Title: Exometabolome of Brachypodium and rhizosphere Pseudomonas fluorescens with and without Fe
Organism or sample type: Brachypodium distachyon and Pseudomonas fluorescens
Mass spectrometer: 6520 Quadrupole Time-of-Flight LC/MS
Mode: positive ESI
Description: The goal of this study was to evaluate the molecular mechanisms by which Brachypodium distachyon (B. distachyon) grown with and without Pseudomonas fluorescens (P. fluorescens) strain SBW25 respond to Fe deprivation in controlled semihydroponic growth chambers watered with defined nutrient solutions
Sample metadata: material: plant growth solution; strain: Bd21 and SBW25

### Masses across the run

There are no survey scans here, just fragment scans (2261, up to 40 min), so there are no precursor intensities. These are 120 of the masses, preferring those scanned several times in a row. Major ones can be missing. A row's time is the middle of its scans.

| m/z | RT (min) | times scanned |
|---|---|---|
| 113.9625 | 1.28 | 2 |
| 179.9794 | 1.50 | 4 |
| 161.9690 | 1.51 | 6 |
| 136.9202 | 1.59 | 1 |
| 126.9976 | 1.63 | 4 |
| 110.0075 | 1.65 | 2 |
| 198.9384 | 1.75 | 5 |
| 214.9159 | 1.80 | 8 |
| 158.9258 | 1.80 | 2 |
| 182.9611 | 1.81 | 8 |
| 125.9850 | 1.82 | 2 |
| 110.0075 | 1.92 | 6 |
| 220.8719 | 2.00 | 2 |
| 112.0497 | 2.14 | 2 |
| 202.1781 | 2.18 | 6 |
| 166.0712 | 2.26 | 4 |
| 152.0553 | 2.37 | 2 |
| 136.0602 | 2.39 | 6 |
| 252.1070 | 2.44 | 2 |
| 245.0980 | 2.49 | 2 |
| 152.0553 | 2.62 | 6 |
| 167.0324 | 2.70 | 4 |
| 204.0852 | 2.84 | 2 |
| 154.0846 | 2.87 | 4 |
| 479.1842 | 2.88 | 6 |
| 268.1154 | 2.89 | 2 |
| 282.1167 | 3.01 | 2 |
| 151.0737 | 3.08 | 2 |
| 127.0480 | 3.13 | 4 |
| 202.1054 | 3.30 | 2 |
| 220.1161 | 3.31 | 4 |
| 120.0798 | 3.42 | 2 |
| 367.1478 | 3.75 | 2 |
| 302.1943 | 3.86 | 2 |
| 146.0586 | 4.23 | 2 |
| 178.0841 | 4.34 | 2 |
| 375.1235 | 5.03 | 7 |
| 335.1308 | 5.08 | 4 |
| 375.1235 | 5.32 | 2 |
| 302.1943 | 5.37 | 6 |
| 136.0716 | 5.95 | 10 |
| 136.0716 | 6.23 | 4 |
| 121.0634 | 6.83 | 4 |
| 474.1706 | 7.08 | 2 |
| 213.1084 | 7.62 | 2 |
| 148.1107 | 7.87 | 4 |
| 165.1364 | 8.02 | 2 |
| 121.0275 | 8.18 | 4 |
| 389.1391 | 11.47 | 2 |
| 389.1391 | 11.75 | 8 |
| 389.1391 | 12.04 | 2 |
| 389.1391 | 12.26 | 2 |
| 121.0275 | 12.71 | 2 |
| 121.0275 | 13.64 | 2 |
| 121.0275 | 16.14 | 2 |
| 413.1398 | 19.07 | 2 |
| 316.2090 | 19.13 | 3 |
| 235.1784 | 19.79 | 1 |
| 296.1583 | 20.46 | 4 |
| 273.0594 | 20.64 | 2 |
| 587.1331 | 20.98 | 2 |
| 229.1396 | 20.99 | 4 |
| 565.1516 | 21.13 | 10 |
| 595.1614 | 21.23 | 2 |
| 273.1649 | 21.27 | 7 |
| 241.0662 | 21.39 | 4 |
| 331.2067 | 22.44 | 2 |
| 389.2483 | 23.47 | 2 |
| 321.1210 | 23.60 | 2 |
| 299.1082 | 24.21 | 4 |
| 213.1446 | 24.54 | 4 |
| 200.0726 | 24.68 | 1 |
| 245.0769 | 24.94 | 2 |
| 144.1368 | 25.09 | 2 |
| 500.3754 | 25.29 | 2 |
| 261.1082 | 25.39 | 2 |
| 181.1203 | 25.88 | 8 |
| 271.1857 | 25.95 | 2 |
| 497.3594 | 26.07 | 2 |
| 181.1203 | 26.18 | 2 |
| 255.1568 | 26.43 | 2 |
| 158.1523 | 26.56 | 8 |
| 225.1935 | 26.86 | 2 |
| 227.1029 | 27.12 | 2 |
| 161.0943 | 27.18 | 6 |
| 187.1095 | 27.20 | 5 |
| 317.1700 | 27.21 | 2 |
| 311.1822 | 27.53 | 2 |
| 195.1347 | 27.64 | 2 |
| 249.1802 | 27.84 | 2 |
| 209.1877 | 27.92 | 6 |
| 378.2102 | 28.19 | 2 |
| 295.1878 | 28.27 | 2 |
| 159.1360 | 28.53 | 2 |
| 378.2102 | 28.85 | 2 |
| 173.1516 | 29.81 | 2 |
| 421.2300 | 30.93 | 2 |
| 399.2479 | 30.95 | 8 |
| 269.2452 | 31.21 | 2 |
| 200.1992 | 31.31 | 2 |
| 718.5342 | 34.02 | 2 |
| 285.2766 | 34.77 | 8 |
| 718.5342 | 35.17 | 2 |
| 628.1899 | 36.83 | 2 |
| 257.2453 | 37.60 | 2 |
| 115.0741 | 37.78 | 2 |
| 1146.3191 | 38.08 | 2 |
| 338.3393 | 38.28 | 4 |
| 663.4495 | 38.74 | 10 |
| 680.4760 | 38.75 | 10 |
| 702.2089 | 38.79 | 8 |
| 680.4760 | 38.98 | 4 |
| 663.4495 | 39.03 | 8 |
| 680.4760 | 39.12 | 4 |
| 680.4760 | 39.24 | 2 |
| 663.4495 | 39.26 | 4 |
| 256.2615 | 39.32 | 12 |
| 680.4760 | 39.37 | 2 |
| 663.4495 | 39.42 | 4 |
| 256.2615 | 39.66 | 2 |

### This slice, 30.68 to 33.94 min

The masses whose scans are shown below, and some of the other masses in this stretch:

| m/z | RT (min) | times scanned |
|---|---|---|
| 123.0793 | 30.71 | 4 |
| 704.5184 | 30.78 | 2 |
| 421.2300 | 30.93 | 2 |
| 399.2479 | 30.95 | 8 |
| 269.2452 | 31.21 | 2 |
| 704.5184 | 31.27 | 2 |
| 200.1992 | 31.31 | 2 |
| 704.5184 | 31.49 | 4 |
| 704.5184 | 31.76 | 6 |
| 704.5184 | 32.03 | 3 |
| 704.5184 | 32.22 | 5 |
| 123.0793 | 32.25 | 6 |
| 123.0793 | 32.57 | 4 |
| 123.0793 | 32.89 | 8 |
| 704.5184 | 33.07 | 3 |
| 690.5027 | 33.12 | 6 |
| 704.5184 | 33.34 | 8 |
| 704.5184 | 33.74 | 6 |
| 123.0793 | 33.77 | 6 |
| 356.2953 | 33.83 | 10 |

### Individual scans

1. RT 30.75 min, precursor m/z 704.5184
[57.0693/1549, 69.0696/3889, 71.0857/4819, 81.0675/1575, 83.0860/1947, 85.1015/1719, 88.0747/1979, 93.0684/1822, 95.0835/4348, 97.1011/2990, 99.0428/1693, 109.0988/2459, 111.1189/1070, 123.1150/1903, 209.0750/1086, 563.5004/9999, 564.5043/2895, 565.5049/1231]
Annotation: Lipid: PE 33:1 (C38H74NO8P, [M+H]+).
Annotated peaks: m/z 57.0693 C4H9+; m/z 69.0696 C5H9+; m/z 71.0857 C5H11+; m/z 85.1015 C6H13+; m/z 88.0747 C4H10NO+; m/z 93.0684 C7H9+; m/z 97.1011 C7H13+; m/z 99.0428 C5H7O2+; m/z 123.1150 C9H15+; m/z 563.5004 C36H67O4+

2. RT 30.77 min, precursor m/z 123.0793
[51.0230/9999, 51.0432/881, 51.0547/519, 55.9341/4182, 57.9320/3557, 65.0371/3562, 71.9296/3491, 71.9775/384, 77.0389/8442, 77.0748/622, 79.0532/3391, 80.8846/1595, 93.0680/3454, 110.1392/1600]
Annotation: Ion C8H11O+, likely [M+H]+ of C8H10O; structure open.
Ranked candidates for C8H10O [M+H]+: 0.44 2-Phenylethanol, OCCc1ccccc1; 0.04 2-Ethylphenol, CCc1ccccc1O; 0.04 2-ethyl-6-methyl-3,4-didehydro-2H-pyran, CCC1C#CC=C(C)O1; 0.48 other
Annotated peaks: m/z 51.0230 C4H3+ (C4H8O lost); m/z 65.0371 C5H5+ (C3H6O lost); m/z 77.0389 C6H5+ (C2H6O lost); m/z 79.0532 C6H7+ (C2H4O lost)

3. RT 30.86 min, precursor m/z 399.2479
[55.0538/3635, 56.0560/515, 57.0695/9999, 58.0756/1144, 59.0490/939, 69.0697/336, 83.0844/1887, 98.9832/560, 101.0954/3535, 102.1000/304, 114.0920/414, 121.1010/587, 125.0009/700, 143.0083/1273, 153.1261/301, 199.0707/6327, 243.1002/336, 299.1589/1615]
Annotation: Formula C18H39O7P, ion [M+H]+. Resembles Tri(butoxyethyl)phosphate (CCCCOCCOP(=O)(OCCOCCCC)OCCOCCCC) but not peak for peak; possibly an isomer.
Annotated peaks: m/z 55.0538 C4H7+; m/z 57.0695 C4H9+; m/z 59.0490 C3H7O+; m/z 83.0844 C6H11+; m/z 98.9832 H4O4P+; m/z 101.0954 C6H13O+; m/z 143.0083 C2H8O5P+; m/z 199.0707 C6H16O5P+; m/z 299.1589 C12H28O6P+

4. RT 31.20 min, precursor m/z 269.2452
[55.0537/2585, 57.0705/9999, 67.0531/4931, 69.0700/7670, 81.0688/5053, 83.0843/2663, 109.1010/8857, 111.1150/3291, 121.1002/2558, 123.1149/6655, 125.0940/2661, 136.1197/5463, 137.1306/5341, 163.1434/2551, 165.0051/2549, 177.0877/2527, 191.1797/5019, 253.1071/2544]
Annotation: Ion C17H33O2+, likely [M+H]+ of C17H32O2; structure open.
Annotated peaks: m/z 55.0537 C4H7+; m/z 57.0705 C4H9+; m/z 67.0531 C5H7+; m/z 69.0700 C5H9+; m/z 81.0688 C6H9+; m/z 83.0843 C6H11+; m/z 109.1010 C8H13+; m/z 111.1150 C8H15+; m/z 121.1002 C9H13+; m/z 123.1149 C9H15+; m/z 125.0940 C8H13O+; m/z 137.1306 C10H17+

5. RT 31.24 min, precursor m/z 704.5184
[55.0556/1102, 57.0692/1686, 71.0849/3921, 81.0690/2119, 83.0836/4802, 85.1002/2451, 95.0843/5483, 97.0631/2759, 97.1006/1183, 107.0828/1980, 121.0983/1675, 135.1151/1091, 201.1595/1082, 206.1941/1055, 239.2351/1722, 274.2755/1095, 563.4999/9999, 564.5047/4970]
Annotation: Fragments are those of a phosphatidylethanolamine. Mass fits PE 33:1, C38H74NO8P, as [M+H]+.
Annotated peaks: m/z 57.0692 C4H9+; m/z 71.0849 C5H11+; m/z 81.0690 C6H9+; m/z 85.1002 C6H13+; m/z 95.0843 C7H11+; m/z 97.0631 C6H9O+; m/z 97.1006 C7H13+; m/z 135.1151 C10H15+; m/z 239.2351 C16H31O+; m/z 563.4999 C36H67O4+

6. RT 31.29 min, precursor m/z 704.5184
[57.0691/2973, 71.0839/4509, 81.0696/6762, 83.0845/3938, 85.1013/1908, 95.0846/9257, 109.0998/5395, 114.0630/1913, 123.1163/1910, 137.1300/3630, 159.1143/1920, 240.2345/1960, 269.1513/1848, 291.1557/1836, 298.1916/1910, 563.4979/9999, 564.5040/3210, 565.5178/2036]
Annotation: [M+H]+ of PE 33:1, C38H74NO8P (rule-based lipid annotation). Sum composition; the individual chains are not resolved.
Annotated peaks: m/z 57.0691 C4H9+; m/z 71.0839 C5H11+; m/z 81.0696 C6H9+; m/z 83.0845 C6H11+; m/z 85.1013 C6H13+; m/z 95.0846 C7H11+; m/z 109.0998 C8H13+; m/z 123.1163 C9H15+; m/z 269.1513 C18H21O2+; m/z 291.1557 C17H23O4+; m/z 563.4979 C36H67O4+; m/z 565.5178 C36H69O4+

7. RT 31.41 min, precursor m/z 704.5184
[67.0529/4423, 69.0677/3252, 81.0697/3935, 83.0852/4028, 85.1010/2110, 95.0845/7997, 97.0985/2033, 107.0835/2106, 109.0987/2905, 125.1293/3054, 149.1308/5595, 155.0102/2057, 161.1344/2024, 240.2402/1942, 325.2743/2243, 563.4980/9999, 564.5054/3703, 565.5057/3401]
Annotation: phosphatidylethanolamine; PE 33:1; C38H74NO8P; [M+H]+. Only the total of carbons and double bonds is known.
Annotated peaks: m/z 67.0529 C5H7+; m/z 81.0697 C6H9+; m/z 83.0852 C6H11+; m/z 85.1010 C6H13+; m/z 95.0845 C7H11+; m/z 149.1308 C11H17+; m/z 325.2743 C23H35N+•; m/z 563.4980 C36H67O4+; m/z 564.5054 C32H71NO4P+

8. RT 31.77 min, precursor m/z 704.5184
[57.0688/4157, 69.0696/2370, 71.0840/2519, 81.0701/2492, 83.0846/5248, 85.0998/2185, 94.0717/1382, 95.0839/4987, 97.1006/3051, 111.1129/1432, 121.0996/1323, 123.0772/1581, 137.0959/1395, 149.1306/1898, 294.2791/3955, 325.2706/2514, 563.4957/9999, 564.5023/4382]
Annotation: Lipid: PE 33:1 (C38H74NO8P, [M+H]+). Sum composition; the individual chains are not resolved.
Annotated peaks: m/z 57.0688 C4H9+; m/z 69.0696 C5H9+; m/z 71.0840 C5H11+; m/z 81.0701 C6H9+; m/z 83.0846 C6H11+; m/z 85.0998 C6H13+; m/z 95.0839 C7H11+; m/z 97.1006 C7H13+; m/z 121.0996 C9H13+; m/z 137.0959 C9H13O+; m/z 149.1306 C11H17+; m/z 325.2706 C20H37O3+; m/z 563.4957 C36H67O4+

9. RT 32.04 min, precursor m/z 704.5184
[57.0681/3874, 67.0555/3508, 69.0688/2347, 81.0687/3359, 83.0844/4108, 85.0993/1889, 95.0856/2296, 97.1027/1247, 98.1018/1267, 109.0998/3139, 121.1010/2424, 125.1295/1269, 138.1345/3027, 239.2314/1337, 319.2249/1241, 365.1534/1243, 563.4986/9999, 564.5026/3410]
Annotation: [M+H]+ of PE 33:1, C38H74NO8P (rule-based lipid annotation).
Annotated peaks: m/z 69.0688 C5H9+; m/z 81.0687 C6H9+; m/z 83.0844 C6H11+; m/z 95.0856 C7H11+; m/z 109.0998 C8H13+; m/z 121.1010 C9H13+; m/z 319.2249 C20H31O3+; m/z 563.4986 C36H67O4+

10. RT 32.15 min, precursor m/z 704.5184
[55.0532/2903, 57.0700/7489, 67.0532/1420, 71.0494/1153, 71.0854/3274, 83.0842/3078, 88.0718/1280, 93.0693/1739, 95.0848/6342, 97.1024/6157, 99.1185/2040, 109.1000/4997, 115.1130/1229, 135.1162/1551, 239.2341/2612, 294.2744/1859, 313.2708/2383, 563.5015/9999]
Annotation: Lipid: PE 33:1 (C38H74NO8P, [M+H]+).
Annotated peaks: m/z 55.0532 C4H7+; m/z 57.0700 C4H9+; m/z 67.0532 C5H7+; m/z 71.0494 C4H7O+; m/z 71.0854 C5H11+; m/z 83.0842 C6H11+; m/z 93.0693 C7H9+; m/z 95.0848 C7H11+; m/z 109.1000 C8H13+; m/z 135.1162 C10H15+; m/z 239.2341 C16H31O+; m/z 313.2708 C19H37O3+; m/z 563.5015 C36H67O4+

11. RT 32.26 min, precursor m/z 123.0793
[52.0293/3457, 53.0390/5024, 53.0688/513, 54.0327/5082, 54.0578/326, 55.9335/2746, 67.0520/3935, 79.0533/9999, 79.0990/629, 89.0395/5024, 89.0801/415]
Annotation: Ion formula C8H11O+; adduct and structure open.
Annotated peaks: m/z 53.0390 C4H5+ (C4H6O lost); m/z 79.0533 C6H7+ (C2H4O lost)

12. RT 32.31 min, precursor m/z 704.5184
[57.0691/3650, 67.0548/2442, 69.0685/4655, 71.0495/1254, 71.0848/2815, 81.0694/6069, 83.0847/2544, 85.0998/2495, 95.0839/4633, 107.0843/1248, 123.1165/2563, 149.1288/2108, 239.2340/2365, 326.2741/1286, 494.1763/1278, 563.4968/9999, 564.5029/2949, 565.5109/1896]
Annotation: PE 33:1, C38H74NO8P, [M+H]+; phosphatidylethanolamine by its class-specific fragments. Sum composition; the individual chains are not resolved.
Annotated peaks: m/z 57.0691 C4H9+; m/z 69.0685 C5H9+; m/z 71.0495 C4H7O+; m/z 71.0848 C5H11+; m/z 81.0694 C6H9+; m/z 83.0847 C6H11+; m/z 85.0998 C6H13+; m/z 95.0839 C7H11+; m/z 107.0843 C8H11+; m/z 123.1165 C9H15+; m/z 239.2340 C16H31O+; m/z 563.4968 C36H67O4+; m/z 565.5109 C36H69O4+

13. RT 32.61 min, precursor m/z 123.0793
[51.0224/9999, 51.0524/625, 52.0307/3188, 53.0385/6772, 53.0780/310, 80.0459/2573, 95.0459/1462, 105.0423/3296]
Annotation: Ion C8H11O+, likely [M+H]+ of C8H10O; structure open.
Ranked candidates for C8H10O [M+H]+: 0.39 3,4-Xylenol, Cc1ccc(O)cc1C; 0.04 oct-7-en-4-ynal, C=CCC#CCCC=O; 0.04 3-prop-2-ynylcyclobutane-1-carbaldehyde, C#CCC1CC(C=O)C1; 0.53 other
Annotated peaks: m/z 51.0224 C4H3+ (C4H8O lost); m/z 53.0385 C4H5+ (C4H6O lost)

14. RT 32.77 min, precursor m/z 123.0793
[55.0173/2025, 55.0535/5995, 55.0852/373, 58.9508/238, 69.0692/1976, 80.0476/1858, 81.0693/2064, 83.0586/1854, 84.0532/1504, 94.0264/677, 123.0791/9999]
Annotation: Ion formula C8H11O+; adduct and structure open.
Annotated peaks: m/z 55.0173 C3H3O+ (C5H8 lost); m/z 55.0535 C4H7+ (C4H4O lost); m/z 69.0692 C5H9+ (C3H2O lost); m/z 81.0693 C6H9+ (C2H2O lost); m/z 123.0791 C8H11O+ precursor

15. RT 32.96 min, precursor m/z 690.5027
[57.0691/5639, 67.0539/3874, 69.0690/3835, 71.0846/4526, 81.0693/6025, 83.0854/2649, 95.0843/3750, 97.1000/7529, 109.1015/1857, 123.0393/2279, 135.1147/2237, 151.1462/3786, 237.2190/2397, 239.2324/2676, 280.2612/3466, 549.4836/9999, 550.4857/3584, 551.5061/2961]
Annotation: Lipid: PE 32:1 (C37H72NO8P, [M+H]+). Only the total of carbons and double bonds is known.
Annotated peaks: m/z 57.0691 C4H9+; m/z 67.0539 C5H7+; m/z 69.0690 C5H9+; m/z 71.0846 C5H11+; m/z 81.0693 C6H9+; m/z 83.0854 C6H11+; m/z 95.0843 C7H11+; m/z 97.1000 C7H13+; m/z 135.1147 C10H15+; m/z 151.1462 C11H19+; m/z 237.2190 C16H29O+; m/z 280.2612 C18H34NO+; m/z 549.4836 C35H65O4+

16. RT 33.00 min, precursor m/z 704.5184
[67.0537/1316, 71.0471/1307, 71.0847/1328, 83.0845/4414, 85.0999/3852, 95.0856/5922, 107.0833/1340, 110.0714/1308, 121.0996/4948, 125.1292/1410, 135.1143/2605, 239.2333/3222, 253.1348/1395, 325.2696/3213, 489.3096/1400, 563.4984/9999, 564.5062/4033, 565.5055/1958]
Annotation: Fragments are those of a phosphatidylethanolamine. Mass fits PE 33:1, C38H74NO8P, as [M+H]+.
Annotated peaks: m/z 67.0537 C5H7+; m/z 71.0847 C5H11+; m/z 83.0845 C6H11+; m/z 85.0999 C6H13+; m/z 95.0856 C7H11+; m/z 121.0996 C9H13+; m/z 325.2696 C20H37O3+; m/z 563.4984 C36H67O4+; m/z 564.5062 C32H71NO4P+

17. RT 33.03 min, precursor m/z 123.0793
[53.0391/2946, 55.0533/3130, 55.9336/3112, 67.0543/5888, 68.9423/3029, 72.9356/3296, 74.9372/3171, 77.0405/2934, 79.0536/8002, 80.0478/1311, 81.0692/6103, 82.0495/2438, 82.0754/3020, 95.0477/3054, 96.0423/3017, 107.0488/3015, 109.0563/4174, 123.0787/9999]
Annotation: Ion formula C8H11O+; adduct and structure open.
Annotated peaks: m/z 53.0391 C4H5+ (C4H6O lost); m/z 55.0533 C4H7+ (C4H4O lost); m/z 67.0543 C5H7+ (C3H4O lost); m/z 79.0536 C6H7+ (C2H4O lost); m/z 81.0692 C6H9+ (C2H2O lost); m/z 95.0477 C6H7O+ (C2H4 lost); m/z 107.0488 C7H7O+ (CH4 lost); m/z 123.0787 C8H11O+ precursor

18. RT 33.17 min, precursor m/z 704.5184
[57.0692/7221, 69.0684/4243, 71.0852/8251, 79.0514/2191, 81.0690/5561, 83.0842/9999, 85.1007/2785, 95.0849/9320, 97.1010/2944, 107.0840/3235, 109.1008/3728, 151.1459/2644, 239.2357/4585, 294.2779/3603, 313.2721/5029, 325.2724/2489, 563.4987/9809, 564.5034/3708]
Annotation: phosphatidylethanolamine; PE 33:1; C38H74NO8P; [M+H]+. Sum composition; the individual chains are not resolved.
Annotated peaks: m/z 57.0692 C4H9+; m/z 69.0684 C5H9+; m/z 71.0852 C5H11+; m/z 81.0690 C6H9+; m/z 83.0842 C6H11+; m/z 85.1007 C6H13+; m/z 95.0849 C7H11+; m/z 97.1010 C7H13+; m/z 107.0840 C8H11+; m/z 109.1008 C8H13+; m/z 151.1459 C11H19+; m/z 239.2357 C16H31O+; m/z 294.2779 C19H36NO+; m/z 313.2721 C19H37O3+; m/z 325.2724 C20H37O3+; m/z 563.4987 C36H67O4+

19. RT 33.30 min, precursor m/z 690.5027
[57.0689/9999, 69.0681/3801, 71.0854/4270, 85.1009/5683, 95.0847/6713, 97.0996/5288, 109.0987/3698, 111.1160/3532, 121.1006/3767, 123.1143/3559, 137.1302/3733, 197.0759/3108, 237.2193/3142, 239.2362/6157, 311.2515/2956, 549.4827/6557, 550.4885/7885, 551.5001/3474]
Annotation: Fragments are those of a phosphatidylethanolamine. Mass fits PE 32:1, C37H72NO8P, as [M+H]+.
Annotated peaks: m/z 57.0689 C4H9+; m/z 71.0854 C5H11+; m/z 85.1009 C6H13+; m/z 95.0847 C7H11+; m/z 97.0996 C7H13+; m/z 111.1160 C8H15+; m/z 121.1006 C9H13+; m/z 237.2193 C16H29O+; m/z 239.2362 C16H31O+; m/z 549.4827 C35H65O4+; m/z 550.4885 C31H69NO4P+; m/z 551.5001 C35H67O4+

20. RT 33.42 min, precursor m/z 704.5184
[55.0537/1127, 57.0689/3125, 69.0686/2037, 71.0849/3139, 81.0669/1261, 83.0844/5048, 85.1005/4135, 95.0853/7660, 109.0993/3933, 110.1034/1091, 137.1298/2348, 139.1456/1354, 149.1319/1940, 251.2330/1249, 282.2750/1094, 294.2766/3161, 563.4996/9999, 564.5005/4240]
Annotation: Level 3: PE 33:1 | C38H74NO8P | [M+H]+. Only the total of carbons and double bonds is known.
Annotated peaks: m/z 55.0537 C4H7+; m/z 57.0689 C4H9+; m/z 69.0686 C5H9+; m/z 71.0849 C5H11+; m/z 83.0844 C6H11+; m/z 85.1005 C6H13+; m/z 95.0853 C7H11+; m/z 109.0993 C8H13+; m/z 149.1319 C11H17+; m/z 282.2750 C18H36NO+; m/z 294.2766 C19H36NO+; m/z 563.4996 C36H67O4+

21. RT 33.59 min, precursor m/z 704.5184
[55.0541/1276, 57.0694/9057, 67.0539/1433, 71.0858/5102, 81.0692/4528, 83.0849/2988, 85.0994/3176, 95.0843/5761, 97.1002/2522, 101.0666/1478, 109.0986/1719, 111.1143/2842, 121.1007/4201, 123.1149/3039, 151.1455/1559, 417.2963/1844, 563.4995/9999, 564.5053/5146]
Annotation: [M+H]+ of PE 33:1, C38H74NO8P (rule-based lipid annotation).
Annotated peaks: m/z 55.0541 C4H7+; m/z 57.0694 C4H9+; m/z 67.0539 C5H7+; m/z 71.0858 C5H11+; m/z 81.0692 C6H9+; m/z 83.0849 C6H11+; m/z 85.0994 C6H13+; m/z 95.0843 C7H11+; m/z 97.1002 C7H13+; m/z 121.1007 C9H13+; m/z 123.1149 C9H15+; m/z 563.4995 C36H67O4+; m/z 564.5053 C32H71NO4P+

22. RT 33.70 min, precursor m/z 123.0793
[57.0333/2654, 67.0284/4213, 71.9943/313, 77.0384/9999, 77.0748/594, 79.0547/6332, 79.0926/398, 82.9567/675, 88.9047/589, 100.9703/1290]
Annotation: Ion C8H11O+, likely [M+H]+ of C8H10O; structure open.
Annotated peaks: m/z 57.0333 C3H5O+ (C5H6 lost); m/z 77.0384 C6H5+ (C2H6O lost)

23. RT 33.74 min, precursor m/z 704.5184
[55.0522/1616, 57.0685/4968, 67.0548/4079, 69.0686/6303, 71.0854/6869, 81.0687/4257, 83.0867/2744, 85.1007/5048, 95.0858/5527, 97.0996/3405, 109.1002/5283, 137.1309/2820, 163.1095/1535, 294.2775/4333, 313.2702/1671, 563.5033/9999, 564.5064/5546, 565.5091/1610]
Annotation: Fragments are those of a phosphatidylethanolamine. Mass fits PE 33:1, C38H74NO8P, as [M+H]+.
Annotated peaks: m/z 57.0685 C4H9+; m/z 69.0686 C5H9+; m/z 71.0854 C5H11+; m/z 81.0687 C6H9+; m/z 85.1007 C6H13+; m/z 95.0858 C7H11+; m/z 97.0996 C7H13+; m/z 109.1002 C8H13+; m/z 137.1309 C10H17+; m/z 163.1095 C11H15O+; m/z 294.2775 C19H36NO+; m/z 313.2702 C19H37O3+; m/z 564.5064 C32H71NO4P+

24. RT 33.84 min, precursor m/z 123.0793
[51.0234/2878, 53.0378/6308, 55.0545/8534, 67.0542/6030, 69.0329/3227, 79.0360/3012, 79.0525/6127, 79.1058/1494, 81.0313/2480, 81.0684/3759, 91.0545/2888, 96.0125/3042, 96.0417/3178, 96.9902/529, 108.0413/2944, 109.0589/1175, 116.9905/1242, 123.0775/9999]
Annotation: Neutral losses: C2H2O to 81.0684. Tentative formulas, best first: C8H11O+, score 0.71. Top candidate: [M+H]+ of C8H10O. Assuming C8H11O+: fragments: 91.0545 C7H7+, 81.0684 C6H9+, 79.0525 C6H7+, 69.0329 C4H5O+, 67.0542 C5H7+, 55.0545 C4H7+, 53.0378 C4H5+, 51.0234 C4H3+. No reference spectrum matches.

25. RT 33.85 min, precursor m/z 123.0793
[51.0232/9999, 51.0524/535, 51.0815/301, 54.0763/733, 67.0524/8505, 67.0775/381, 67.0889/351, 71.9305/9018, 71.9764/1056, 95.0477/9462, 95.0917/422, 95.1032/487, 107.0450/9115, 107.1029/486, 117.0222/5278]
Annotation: Ion C8H11O+, likely [M+H]+ of C8H10O; structure open. Much of the strong signal is not assigned to this ion.

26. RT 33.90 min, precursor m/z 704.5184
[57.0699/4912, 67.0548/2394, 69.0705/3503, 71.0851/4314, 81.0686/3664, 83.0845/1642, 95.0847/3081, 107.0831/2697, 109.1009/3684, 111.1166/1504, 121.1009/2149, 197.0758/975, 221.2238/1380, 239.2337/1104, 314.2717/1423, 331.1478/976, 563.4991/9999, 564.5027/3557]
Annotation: Level 3: PE 33:1 | C38H74NO8P | [M+H]+.
Annotated peaks: m/z 57.0699 C4H9+; m/z 71.0851 C5H11+; m/z 81.0686 C6H9+; m/z 83.0845 C6H11+; m/z 95.0847 C7H11+; m/z 109.1009 C8H13+; m/z 111.1166 C8H15+; m/z 121.1009 C9H13+; m/z 221.2238 C16H29+; m/z 239.2337 C16H31O+; m/z 331.1478 C12H28O8P+; m/z 563.4991 C36H67O4+

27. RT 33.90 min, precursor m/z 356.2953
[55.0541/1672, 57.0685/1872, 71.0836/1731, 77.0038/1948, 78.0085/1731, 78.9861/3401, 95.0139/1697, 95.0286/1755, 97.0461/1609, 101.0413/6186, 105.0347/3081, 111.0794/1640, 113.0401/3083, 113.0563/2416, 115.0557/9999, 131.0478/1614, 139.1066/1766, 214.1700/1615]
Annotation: By mass alone: 57.0685 C4H9+, 55.0541 C4H7+. Formula: undetermined. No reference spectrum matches.

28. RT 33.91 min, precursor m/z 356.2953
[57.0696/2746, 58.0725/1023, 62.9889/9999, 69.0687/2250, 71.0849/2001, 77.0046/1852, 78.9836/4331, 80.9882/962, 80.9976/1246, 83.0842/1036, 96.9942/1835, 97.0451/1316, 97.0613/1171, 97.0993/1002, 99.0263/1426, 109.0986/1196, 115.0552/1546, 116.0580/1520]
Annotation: By mass alone: 83.0842 C6H11+, 71.0849 C5H11+, 69.0687 C5H9+, 57.0696 C4H9+. Formula: undetermined. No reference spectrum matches.

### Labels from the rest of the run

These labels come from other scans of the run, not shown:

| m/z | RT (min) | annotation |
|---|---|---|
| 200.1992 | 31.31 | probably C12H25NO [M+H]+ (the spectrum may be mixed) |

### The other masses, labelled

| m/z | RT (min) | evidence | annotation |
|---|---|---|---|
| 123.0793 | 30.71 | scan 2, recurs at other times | probably C8H10O [M+H]+ (perhaps background, or a peak's tail) |
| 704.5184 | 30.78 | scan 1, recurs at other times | PE 33:1, C38H74NO8P [M+H]+ (perhaps background, or a peak's tail) |
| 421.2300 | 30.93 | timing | probably [M+Na]+ of the molecule that gives 399.2479 (tentatively Tri(butoxyethyl)phosphate or an isomer), usually a lab contaminant |
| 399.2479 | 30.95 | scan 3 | tentatively Tri(butoxyethyl)phosphate or an isomer, C18H39O7P [M+H]+, usually a lab contaminant |
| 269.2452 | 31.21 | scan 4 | probably C17H32O2 [M+H]+ |
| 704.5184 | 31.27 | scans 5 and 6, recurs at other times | PE 33:1, C38H74NO8P [M+H]+ (perhaps background, or a peak's tail) |
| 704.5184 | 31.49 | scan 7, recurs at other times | PE 33:1, C38H74NO8P [M+H]+ (perhaps background, or a peak's tail) |
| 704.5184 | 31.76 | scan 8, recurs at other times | PE 33:1, C38H74NO8P [M+H]+ (perhaps background, or a peak's tail) |
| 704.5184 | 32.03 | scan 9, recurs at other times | PE 33:1, C38H74NO8P [M+H]+ (perhaps background, or a peak's tail) |
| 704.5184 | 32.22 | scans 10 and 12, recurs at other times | PE 33:1, C38H74NO8P [M+H]+ (perhaps background, or a peak's tail) |
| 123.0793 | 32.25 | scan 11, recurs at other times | C8H11O+ (perhaps background, or a peak's tail) |
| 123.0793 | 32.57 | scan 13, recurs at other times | probably C8H10O [M+H]+ (perhaps background, or a peak's tail) |
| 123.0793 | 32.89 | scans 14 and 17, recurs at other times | C8H11O+ (perhaps background, or a peak's tail) |
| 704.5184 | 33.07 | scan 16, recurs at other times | PE 33:1, C38H74NO8P [M+H]+ (perhaps background, or a peak's tail) |
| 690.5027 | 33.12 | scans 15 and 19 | PE 32:1, C37H72NO8P [M+H]+ |
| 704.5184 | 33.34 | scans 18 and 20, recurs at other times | PE 33:1, C38H74NO8P [M+H]+ (perhaps background, or a peak's tail) |
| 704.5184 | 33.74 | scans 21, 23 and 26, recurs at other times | PE 33:1, C38H74NO8P [M+H]+ (perhaps background, or a peak's tail) |
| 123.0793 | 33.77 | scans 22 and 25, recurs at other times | probably C8H10O [M+H]+ (perhaps background, or a peak's tail) |
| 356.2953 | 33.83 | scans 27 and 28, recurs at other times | unassigned (perhaps background, or a peak's tail) |

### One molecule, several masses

- At 30.95 min, 2 masses probably come from one molecule, tentatively Tri(butoxyethyl)phosphate or an isomer (C18H39O7P), usually a lab contaminant: 399.2479 [M+H]+ and 421.2300 [M+Na]+.